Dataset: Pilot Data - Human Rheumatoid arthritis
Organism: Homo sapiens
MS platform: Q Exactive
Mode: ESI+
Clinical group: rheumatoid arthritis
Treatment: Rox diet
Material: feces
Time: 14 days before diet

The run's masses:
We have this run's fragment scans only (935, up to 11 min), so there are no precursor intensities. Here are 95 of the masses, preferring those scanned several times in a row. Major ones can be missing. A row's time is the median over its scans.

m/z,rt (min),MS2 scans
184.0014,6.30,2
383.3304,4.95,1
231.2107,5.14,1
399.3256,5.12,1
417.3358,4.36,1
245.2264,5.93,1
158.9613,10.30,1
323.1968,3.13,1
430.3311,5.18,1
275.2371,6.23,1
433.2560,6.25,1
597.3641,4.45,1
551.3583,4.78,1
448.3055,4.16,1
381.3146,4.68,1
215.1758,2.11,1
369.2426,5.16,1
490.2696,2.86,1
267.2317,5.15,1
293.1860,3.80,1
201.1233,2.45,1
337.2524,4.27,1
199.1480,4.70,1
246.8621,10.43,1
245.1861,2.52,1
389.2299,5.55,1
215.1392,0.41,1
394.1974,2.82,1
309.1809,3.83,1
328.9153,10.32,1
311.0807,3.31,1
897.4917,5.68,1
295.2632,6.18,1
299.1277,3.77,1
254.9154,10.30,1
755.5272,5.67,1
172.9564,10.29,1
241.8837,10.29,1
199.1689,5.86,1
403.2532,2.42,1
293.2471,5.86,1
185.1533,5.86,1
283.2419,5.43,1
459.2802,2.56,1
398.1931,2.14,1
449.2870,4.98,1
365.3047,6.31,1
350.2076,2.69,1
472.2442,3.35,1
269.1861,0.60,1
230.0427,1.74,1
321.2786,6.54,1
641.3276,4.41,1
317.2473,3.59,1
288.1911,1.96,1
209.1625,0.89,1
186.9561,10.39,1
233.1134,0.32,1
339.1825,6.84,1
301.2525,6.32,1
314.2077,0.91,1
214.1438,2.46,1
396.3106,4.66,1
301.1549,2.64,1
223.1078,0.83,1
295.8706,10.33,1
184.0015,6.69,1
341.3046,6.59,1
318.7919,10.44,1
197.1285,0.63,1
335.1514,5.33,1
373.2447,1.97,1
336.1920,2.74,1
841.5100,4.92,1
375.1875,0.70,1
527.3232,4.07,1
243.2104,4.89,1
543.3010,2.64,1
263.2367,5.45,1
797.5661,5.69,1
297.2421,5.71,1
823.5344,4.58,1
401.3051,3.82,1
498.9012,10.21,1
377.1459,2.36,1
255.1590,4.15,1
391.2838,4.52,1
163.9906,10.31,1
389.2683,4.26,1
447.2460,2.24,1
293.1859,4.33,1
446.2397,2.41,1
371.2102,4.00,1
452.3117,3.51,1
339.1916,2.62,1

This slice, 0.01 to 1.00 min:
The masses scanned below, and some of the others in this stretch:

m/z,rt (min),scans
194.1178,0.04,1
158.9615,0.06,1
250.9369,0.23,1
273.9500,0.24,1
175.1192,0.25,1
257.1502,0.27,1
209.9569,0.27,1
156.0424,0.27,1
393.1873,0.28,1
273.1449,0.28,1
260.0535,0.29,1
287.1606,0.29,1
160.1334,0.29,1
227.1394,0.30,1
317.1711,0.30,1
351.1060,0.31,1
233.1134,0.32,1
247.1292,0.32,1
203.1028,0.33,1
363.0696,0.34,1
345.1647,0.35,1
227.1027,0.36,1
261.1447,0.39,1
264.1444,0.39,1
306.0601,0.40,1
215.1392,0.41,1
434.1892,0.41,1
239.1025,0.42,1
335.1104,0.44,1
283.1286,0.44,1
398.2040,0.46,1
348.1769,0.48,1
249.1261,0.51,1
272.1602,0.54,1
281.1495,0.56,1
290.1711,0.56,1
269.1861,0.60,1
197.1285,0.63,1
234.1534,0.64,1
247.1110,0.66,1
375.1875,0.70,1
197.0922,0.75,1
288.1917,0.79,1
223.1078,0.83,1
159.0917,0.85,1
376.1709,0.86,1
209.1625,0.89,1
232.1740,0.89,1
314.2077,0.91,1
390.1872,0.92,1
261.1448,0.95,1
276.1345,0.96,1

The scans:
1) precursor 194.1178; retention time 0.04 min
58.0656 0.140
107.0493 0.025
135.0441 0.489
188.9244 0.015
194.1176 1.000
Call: [M]+ of C11H16NO2; best candidate, uncertain: (4-carboxyphenyl)methyl-trimethylazanium, C[N+](C)(C)Cc1ccc(C(=O)O)cc1.
Peak formulas, by exact mass: m/z 58.0656 C3H8N+; m/z 107.0493 C7H7O+ loss of C4H9NO; m/z 135.0441 C8H7O2+ loss of C3H9N; m/z 194.1176 C11H16NO2+ precursor
Chance of each structure for C11H16NO2 [M]+: (4-carboxyphenyl)methyl-trimethylazanium, C[N+](C)(C)Cc1ccc(C(=O)O)cc1: 0.58; (3-carboxyphenyl)methyl-trimethylazanium, C[N+](C)(C)Cc1cccc(C(=O)O)c1: 0.06; not listed: 0.36

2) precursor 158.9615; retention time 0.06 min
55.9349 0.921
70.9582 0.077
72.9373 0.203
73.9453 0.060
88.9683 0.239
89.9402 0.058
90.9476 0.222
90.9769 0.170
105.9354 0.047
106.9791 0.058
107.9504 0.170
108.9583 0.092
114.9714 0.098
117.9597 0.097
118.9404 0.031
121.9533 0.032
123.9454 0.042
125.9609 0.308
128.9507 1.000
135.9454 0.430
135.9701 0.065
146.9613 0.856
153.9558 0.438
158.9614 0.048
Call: Reads as salt cluster ion.

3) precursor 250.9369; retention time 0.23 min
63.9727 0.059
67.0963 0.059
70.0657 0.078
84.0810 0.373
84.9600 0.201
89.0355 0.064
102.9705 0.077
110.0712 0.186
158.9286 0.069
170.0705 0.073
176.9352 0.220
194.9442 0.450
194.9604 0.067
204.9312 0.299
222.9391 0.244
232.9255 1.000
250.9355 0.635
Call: Reads as inorganic or metal-containing ion.

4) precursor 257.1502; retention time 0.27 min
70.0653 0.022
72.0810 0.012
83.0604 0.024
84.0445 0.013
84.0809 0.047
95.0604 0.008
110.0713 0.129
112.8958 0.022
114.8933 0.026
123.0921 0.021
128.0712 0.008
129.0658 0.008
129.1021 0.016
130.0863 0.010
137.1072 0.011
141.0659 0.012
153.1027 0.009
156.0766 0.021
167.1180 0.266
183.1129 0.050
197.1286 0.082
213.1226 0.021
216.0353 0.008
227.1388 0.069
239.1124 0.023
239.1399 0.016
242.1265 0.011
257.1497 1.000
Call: Mass differences fit CH2O to 227.1388, C2H4O2 to 197.1286. By mass alone: 167.1180 C9H15N2O+, 123.0921 C7H11N2+, 110.0713 C5H8N3+, 84.0809 C5H10N+, 83.0604 C4H7N2+, 70.0653 C4H8N+. Commonly read as 110.0713 (histidine immonium), 84.0809 (lysine or pipecolate immonium), though other structures fit. No formula scored well. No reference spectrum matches.

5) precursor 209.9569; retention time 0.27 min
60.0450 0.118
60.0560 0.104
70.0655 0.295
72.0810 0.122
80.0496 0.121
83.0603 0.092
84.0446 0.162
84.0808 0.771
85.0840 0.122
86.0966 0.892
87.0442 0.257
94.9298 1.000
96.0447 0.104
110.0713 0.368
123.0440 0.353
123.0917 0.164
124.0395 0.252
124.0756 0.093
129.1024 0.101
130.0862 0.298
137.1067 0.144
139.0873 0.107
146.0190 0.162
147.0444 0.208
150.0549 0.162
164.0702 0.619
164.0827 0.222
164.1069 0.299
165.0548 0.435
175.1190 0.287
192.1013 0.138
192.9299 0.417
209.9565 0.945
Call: Mass differences fit NH3 to 192.9299. No formula scored well. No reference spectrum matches.

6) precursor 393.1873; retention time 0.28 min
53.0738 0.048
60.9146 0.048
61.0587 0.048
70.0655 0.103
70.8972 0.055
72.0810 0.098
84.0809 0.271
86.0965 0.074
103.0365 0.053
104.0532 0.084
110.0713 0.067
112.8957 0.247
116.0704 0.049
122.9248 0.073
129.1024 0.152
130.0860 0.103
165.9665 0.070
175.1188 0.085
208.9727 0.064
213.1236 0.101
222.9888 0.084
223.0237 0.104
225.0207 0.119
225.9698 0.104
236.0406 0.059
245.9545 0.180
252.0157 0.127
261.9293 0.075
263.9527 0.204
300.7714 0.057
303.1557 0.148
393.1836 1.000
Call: Mass differences fit C6H12O6 to 213.1236. By mass alone: 129.1024 C6H13N2O+, 116.0704 C5H10NO2+, 110.0713 C5H8N3+, 86.0965 C5H12N+, 84.0809 C5H10N+, 72.0810 C4H10N+, 70.0655 C4H8N+. Commonly read as 110.0713 (histidine immonium), 86.0965 (leucine or isoleucine immonium), 84.0809 (lysine or pipecolate immonium), though other structures fit. No formula scored well. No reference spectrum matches.

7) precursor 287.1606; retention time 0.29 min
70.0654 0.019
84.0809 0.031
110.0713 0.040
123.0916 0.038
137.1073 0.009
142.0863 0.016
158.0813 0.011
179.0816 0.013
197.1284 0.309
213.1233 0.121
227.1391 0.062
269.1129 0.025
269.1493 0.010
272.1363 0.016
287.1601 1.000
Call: Best ion formula, uncertain: C13H23N2O5+. This spectrum alone may not be enough to confirm it.
Peak formulas, by exact mass: m/z 70.0654 C4H8N+; m/z 84.0809 C5H10N+; m/z 123.0916 C7H11N2+; m/z 142.0863 C7H12NO2+; m/z 197.1284 C10H17N2O2+ loss of C3H6O3; m/z 213.1233 C10H17N2O3+ loss of C3H6O2; m/z 227.1391 C11H19N2O3+ loss of C2H4O2; m/z 287.1601 C13H23N2O5+ precursor

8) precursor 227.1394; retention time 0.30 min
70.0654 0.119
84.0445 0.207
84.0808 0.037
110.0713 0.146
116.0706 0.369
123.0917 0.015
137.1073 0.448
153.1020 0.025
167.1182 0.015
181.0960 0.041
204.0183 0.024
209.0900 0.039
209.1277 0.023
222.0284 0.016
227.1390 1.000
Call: Best ion formula, uncertain: C11H19N2O3+. This spectrum alone may not be enough to confirm it.
Peak formulas, by exact mass: m/z 70.0654 C4H8N+; m/z 84.0445 C4H6NO+; m/z 84.0808 C5H10N+; m/z 116.0706 C5H10NO2+; m/z 137.1073 C8H13N2+ loss of C3H6O3; m/z 153.1020 C8H13N2O+ loss of C3H6O2; m/z 209.1277 C11H17N2O2+ loss of H2O; m/z 227.1390 C11H19N2O3+ precursor

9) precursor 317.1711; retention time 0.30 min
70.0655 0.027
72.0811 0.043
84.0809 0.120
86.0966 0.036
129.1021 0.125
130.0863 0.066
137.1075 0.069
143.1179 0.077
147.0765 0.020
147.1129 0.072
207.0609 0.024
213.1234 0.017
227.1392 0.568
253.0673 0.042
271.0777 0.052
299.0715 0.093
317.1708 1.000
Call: Best ion formula, uncertain: C14H25N2O6+.
Peak formulas, by exact mass: m/z 70.0655 C4H8N+; m/z 72.0811 C4H10N+; m/z 84.0809 C5H10N+; m/z 86.0966 C5H12N+; m/z 129.1021 C6H13N2O+; m/z 130.0863 C6H12NO2+; m/z 137.1075 C8H13N2+; m/z 143.1179 C7H15N2O+; m/z 147.1129 C6H15N2O2+; m/z 207.0609 C6H11N2O6+; m/z 227.1392 C11H19N2O3+ loss of C3H6O3; m/z 317.1708 C14H25N2O6+ precursor

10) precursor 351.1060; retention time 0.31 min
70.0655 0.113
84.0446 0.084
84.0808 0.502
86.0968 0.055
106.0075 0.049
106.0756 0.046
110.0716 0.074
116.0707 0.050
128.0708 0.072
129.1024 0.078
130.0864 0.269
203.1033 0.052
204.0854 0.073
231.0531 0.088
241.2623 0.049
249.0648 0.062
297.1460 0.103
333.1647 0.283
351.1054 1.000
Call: By mass alone: 130.0864 C6H12NO2+, 129.1024 C6H13N2O+, 128.0708 C6H10NO2+, 116.0707 C5H10NO2+, 86.0968 C5H12N+, 84.0808 C5H10N+, 84.0446 C4H6NO+, 70.0655 C4H8N+. Commonly read as 84.0808 (lysine or pipecolate immonium), 84.0446 (glutamate or glutamine fragment), 70.0655 (proline immonium), though other structures fit. No formula scored well. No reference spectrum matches.

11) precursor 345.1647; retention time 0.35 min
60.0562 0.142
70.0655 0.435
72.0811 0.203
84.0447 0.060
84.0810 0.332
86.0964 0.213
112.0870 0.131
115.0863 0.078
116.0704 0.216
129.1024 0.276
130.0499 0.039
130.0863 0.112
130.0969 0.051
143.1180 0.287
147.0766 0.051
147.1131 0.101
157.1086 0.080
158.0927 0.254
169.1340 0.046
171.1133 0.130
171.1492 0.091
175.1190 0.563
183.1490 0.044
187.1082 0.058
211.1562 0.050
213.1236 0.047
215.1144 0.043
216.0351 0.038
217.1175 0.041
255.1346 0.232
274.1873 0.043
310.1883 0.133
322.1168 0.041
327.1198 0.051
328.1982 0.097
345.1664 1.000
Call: By mass alone: 171.1492 C9H19N2O+, 169.1340 C9H17N2O+, 147.1131 C6H15N2O2+, 147.0766 C5H11N2O3+, 143.1180 C7H15N2O+, 130.0969 C5H12N3O+, 130.0863 C6H12NO2+, 130.0499 C5H8NO3+, 129.1024 C6H13N2O+, 116.0704 C5H10NO2+, 115.0863 C5H11N2O+, 112.0870 C5H10N3+, 86.0964 C5H12N+, 84.0810 C5H10N+, 84.0447 C4H6NO+, 72.0811 C4H10N+, 70.0655 C4H8N+. Commonly read as 86.0964 (leucine or isoleucine immonium), 84.0810 (lysine or pipecolate immonium), 70.0655 (proline immonium), though other structures fit. No formula scored well. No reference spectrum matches.

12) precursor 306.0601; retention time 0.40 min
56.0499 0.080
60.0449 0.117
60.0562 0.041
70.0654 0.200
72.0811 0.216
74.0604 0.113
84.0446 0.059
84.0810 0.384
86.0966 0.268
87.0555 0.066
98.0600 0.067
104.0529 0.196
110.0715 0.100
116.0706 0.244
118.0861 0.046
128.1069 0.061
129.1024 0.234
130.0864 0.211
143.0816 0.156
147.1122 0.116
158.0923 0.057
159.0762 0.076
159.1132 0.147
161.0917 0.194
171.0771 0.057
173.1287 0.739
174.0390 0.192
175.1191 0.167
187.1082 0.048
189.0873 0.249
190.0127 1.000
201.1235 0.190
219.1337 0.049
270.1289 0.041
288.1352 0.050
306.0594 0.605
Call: By mass alone: 161.0917 C6H13N2O3+, 159.0762 C6H11N2O3+, 158.0923 C6H12N3O2+, 143.0816 C6H11N2O2+, 129.1024 C6H13N2O+, 116.0706 C5H10NO2+, 98.0600 C5H8NO+, 87.0555 C3H7N2O+, 86.0966 C5H12N+, 84.0810 C5H10N+, 84.0446 C4H6NO+, 74.0604 C3H8NO+, 72.0811 C4H10N+, 70.0654 C4H8N+, 60.0449 C2H6NO+, 56.0499 C3H6N+. Commonly read as 86.0966 (leucine or isoleucine immonium), 84.0810 (lysine or pipecolate immonium), 70.0654 (proline immonium), though other structures fit. No formula scored well. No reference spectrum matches.

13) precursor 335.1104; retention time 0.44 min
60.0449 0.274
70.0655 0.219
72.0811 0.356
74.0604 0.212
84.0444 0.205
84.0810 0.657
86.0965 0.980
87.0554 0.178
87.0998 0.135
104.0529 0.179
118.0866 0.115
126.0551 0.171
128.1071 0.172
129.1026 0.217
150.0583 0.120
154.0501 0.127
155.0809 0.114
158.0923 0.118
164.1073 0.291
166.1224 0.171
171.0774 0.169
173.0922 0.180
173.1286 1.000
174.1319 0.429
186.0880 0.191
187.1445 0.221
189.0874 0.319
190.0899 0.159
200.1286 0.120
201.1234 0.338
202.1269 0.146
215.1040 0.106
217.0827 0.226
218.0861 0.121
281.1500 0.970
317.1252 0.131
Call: By mass alone: 173.1286 C8H17N2O2+, 173.0922 C7H13N2O3+, 164.1073 C10H14NO+, 158.0923 C6H12N3O2+, 154.0501 C7H8NO3+, 129.1026 C6H13N2O+, 128.1071 C7H14NO+, 126.0551 C6H8NO2+, 118.0866 C5H12NO2+, 87.0554 C3H7N2O+, 86.0965 C5H12N+, 84.0810 C5H10N+, 84.0444 C4H6NO+, 74.0604 C3H8NO+, 72.0811 C4H10N+, 70.0655 C4H8N+, 60.0449 C2H6NO+. Commonly read as 86.0965 (leucine or isoleucine immonium), 84.0810 (lysine or pipecolate immonium), 84.0444 (glutamate or glutamine fragment), though other structures fit. No formula scored well. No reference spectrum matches.

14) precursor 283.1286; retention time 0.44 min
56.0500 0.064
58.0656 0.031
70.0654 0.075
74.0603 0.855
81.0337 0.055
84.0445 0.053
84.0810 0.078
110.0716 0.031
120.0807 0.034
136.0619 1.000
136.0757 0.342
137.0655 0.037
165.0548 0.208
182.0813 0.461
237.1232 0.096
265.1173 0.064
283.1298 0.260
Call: The ion is C13H19N2O5+. Likely class: Carboxylic acids and derivatives. This scan alone may not settle the call.
Peak formulas, by exact mass: m/z 56.0500 C3H6N+; m/z 70.0654 C4H8N+; m/z 74.0603 C3H8NO+; m/z 81.0337 C5H5O+; m/z 84.0445 C4H6NO+; m/z 84.0810 C5H10N+; m/z 136.0757 C8H10NO+; m/z 165.0548 C9H9O3+; m/z 182.0813 C9H12NO3+; m/z 237.1232 C12H17N2O3+ loss of CH2O2; m/z 265.1173 C13H17N2O4+ loss of H2O; m/z 283.1298 C13H19N2O5+ precursor

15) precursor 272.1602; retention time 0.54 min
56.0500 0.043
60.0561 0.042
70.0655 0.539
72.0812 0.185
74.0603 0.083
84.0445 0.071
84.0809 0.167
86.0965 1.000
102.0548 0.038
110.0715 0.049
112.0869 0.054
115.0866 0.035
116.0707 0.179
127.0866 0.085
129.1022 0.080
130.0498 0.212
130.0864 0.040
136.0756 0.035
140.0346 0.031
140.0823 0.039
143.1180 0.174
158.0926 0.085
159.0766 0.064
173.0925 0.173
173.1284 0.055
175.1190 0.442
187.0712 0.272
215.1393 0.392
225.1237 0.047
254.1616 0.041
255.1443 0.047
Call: Mass differences fit C5H7NO3 to 143.1180. By mass alone: 159.0766 C6H11N2O3+, 143.1180 C7H15N2O+, 130.0498 C5H8NO3+, 129.1022 C6H13N2O+, 127.0866 C6H11N2O+, 116.0707 C5H10NO2+, 112.0869 C5H10N3+, 86.0965 C5H12N+, 84.0809 C5H10N+, 84.0445 C4H6NO+, 74.0603 C3H8NO+, 72.0812 C4H10N+, 70.0655 C4H8N+. Commonly read as 86.0965 (leucine or isoleucine immonium), 84.0809 (lysine or pipecolate immonium), 70.0655 (proline immonium), though other structures fit. No formula scored well. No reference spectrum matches.

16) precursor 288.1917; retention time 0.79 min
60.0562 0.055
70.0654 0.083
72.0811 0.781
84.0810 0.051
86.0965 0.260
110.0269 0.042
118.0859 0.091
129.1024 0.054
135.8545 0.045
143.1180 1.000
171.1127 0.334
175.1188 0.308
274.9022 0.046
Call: [M+H]+ of C13H25N3O4; a weak lead is Ala-Val-Val, CC(N)C(=O)NC(C(=O)NC(C(=O)O)C(C)C)C(C)C or something close to it.
Peak formulas, by exact mass: m/z 70.0654 C4H8N+; m/z 72.0811 C4H10N+; m/z 84.0810 C5H10N+; m/z 86.0965 C5H12N+; m/z 118.0859 C5H12NO2+; m/z 129.1024 C6H13N2O+; m/z 143.1180 C7H15N2O+; m/z 171.1127 C8H15N2O2+

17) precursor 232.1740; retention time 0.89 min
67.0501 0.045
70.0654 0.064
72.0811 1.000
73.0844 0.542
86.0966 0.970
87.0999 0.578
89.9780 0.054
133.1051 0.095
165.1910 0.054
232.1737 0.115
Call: [M+H]+ of C11H22N2O3; a weak lead is ValylIsoleucine, CCC(C)C(NC(=O)C(N)C(C)C)C(=O)O or something close to it. Likely class: Carboxylic acids and derivatives. The selected precursor is its M+1 isotope peak.

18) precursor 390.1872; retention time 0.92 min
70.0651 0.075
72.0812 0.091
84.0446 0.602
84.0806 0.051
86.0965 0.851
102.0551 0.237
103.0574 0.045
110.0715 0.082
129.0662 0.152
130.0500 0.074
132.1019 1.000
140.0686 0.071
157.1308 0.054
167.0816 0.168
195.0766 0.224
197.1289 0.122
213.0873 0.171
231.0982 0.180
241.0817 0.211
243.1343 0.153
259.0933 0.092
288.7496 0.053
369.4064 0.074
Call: [M+H]+ of C16H27N3O8; a weak lead is Glu-Glu-Leu, CC(C)CC(NC(=O)C(CCC(=O)O)NC(=O)C(N)CCC(=O)O)C(=O)O or something close to it. Likely class: Polypeptides.
Peak formulas, by exact mass: m/z 70.0651 C4H8N+; m/z 72.0812 C4H10N+; m/z 84.0446 C4H6NO+; m/z 84.0806 C5H10N+; m/z 86.0965 C5H12N+; m/z 102.0551 C4H8NO2+; m/z 110.0715 C5H8N3+; m/z 129.0662 C5H9N2O2+; m/z 130.0500 C5H8NO3+; m/z 132.1019 C6H14NO2+; m/z 167.0816 C8H11N2O2+; m/z 195.0766 C9H11N2O3+; m/z 197.1289 C10H17N2O2+; m/z 213.0873 C9H13N2O4+; m/z 231.0982 C9H15N2O5+; m/z 241.0817 C10H13N2O5+; m/z 243.1343 C11H19N2O4+; m/z 259.0933 C10H15N2O6+
Chance of each structure for C16H27N3O8 [M+H]+: Glu-Glu-Leu, CC(C)CC(NC(=O)C(CCC(=O)O)NC(=O)C(N)CCC(=O)O)C(=O)O: 0.34; Glu-Glu-Ile, CCC(C)C(NC(=O)C(CCC(=O)O)NC(=O)C(N)CCC(=O)O)C(=O)O: 0.10; not listed: 0.56

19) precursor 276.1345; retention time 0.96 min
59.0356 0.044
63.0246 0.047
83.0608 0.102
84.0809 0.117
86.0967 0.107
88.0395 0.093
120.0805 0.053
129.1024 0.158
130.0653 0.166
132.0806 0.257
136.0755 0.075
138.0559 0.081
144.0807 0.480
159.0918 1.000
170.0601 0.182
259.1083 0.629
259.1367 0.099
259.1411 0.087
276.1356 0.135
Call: Likely tryptophylalanine, CC(NC(=O)C(N)Cc1c[nH]c2ccccc12)C(=O)O or a close isomer (C14H17N3O3, [M+H]+). Likely class: Carboxylic acids and derivatives.
Peak formulas, by exact mass: m/z 83.0608 C4H7N2+; m/z 84.0809 C5H10N+; m/z 86.0967 C5H12N+; m/z 88.0395 C3H6NO2+; m/z 120.0805 C8H10N+; m/z 129.1024 C6H13N2O+; m/z 130.0653 C9H8N+; m/z 132.0806 C9H10N+; m/z 136.0755 C8H10NO+; m/z 138.0559 C7H8NO2+; m/z 144.0807 C10H10N+; m/z 159.0918 C10H11N2+; m/z 170.0601 C11H8NO+; m/z 259.1083 C14H15N2O3+ loss of NH3; m/z 276.1356 C14H18N3O3+ precursor

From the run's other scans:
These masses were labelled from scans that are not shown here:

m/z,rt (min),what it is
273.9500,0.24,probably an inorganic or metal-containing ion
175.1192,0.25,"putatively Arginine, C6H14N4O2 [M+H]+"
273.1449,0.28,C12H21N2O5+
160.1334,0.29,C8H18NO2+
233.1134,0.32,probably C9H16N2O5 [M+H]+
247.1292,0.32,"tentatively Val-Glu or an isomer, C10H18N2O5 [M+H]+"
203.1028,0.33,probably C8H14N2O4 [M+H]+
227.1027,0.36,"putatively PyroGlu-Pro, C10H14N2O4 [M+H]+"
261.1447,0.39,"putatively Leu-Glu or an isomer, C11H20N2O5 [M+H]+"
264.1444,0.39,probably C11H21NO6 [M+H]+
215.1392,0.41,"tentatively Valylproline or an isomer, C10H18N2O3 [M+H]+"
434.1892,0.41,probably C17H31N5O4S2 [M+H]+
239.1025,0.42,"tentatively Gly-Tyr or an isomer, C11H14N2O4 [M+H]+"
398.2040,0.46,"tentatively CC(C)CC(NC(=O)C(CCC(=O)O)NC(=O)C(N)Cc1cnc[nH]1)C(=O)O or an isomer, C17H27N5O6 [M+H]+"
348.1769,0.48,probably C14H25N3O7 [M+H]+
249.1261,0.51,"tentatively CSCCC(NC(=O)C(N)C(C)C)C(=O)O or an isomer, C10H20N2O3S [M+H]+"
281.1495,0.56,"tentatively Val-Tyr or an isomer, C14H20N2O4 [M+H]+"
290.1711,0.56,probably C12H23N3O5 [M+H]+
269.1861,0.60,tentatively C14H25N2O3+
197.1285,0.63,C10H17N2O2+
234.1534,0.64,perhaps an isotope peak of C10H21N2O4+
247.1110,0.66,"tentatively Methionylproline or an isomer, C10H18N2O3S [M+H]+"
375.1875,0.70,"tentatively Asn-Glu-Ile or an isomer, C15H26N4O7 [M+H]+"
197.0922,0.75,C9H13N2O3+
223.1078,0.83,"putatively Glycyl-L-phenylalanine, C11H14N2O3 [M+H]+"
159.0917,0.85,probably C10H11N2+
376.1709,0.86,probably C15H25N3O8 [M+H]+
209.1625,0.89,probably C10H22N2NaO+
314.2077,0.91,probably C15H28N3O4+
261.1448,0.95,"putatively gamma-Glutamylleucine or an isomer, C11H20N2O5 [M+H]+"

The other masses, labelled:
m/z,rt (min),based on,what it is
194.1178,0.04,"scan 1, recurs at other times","tentatively (4-carboxyphenyl)methyl-trimethylazanium, C11H16NO2 [M]+, usually a lab contaminant (perhaps background, or a peak's tail)"
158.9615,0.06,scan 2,probably a salt cluster ion
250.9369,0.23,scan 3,probably an inorganic or metal-containing ion
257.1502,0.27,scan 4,unknown
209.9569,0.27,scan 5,unknown
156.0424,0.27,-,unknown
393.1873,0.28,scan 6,unknown
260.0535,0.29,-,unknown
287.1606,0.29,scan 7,tentatively C13H23N2O5+
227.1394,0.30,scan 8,tentatively C11H19N2O3+
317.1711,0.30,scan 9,tentatively C14H25N2O6+
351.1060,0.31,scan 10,unknown
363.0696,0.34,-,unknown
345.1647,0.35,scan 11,unknown
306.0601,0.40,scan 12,unknown
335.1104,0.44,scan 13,unknown
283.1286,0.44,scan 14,probably C13H19N2O5+
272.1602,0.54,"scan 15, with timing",probably [M+H-H2O]+ of the molecule that gives 290.1711 (C12H23N3O5)
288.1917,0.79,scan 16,"tentatively Ala-Val-Val or an isomer, C13H25N3O4 [M+H]+"
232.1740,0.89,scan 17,perhaps an isotope peak of C11H23N2O3+
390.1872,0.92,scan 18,"tentatively Glu-Glu-Leu or an isomer, C16H27N3O8 [M+H]+"
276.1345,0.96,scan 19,"likely tryptophylalanine or an isomer, C14H17N3O3 [M+H]+"

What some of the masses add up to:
- At 0.56 min, 2 masses probably come from one molecule, C12H23N3O5: 290.1711 [M+H]+ and 272.1602 [M+H-H2O]+.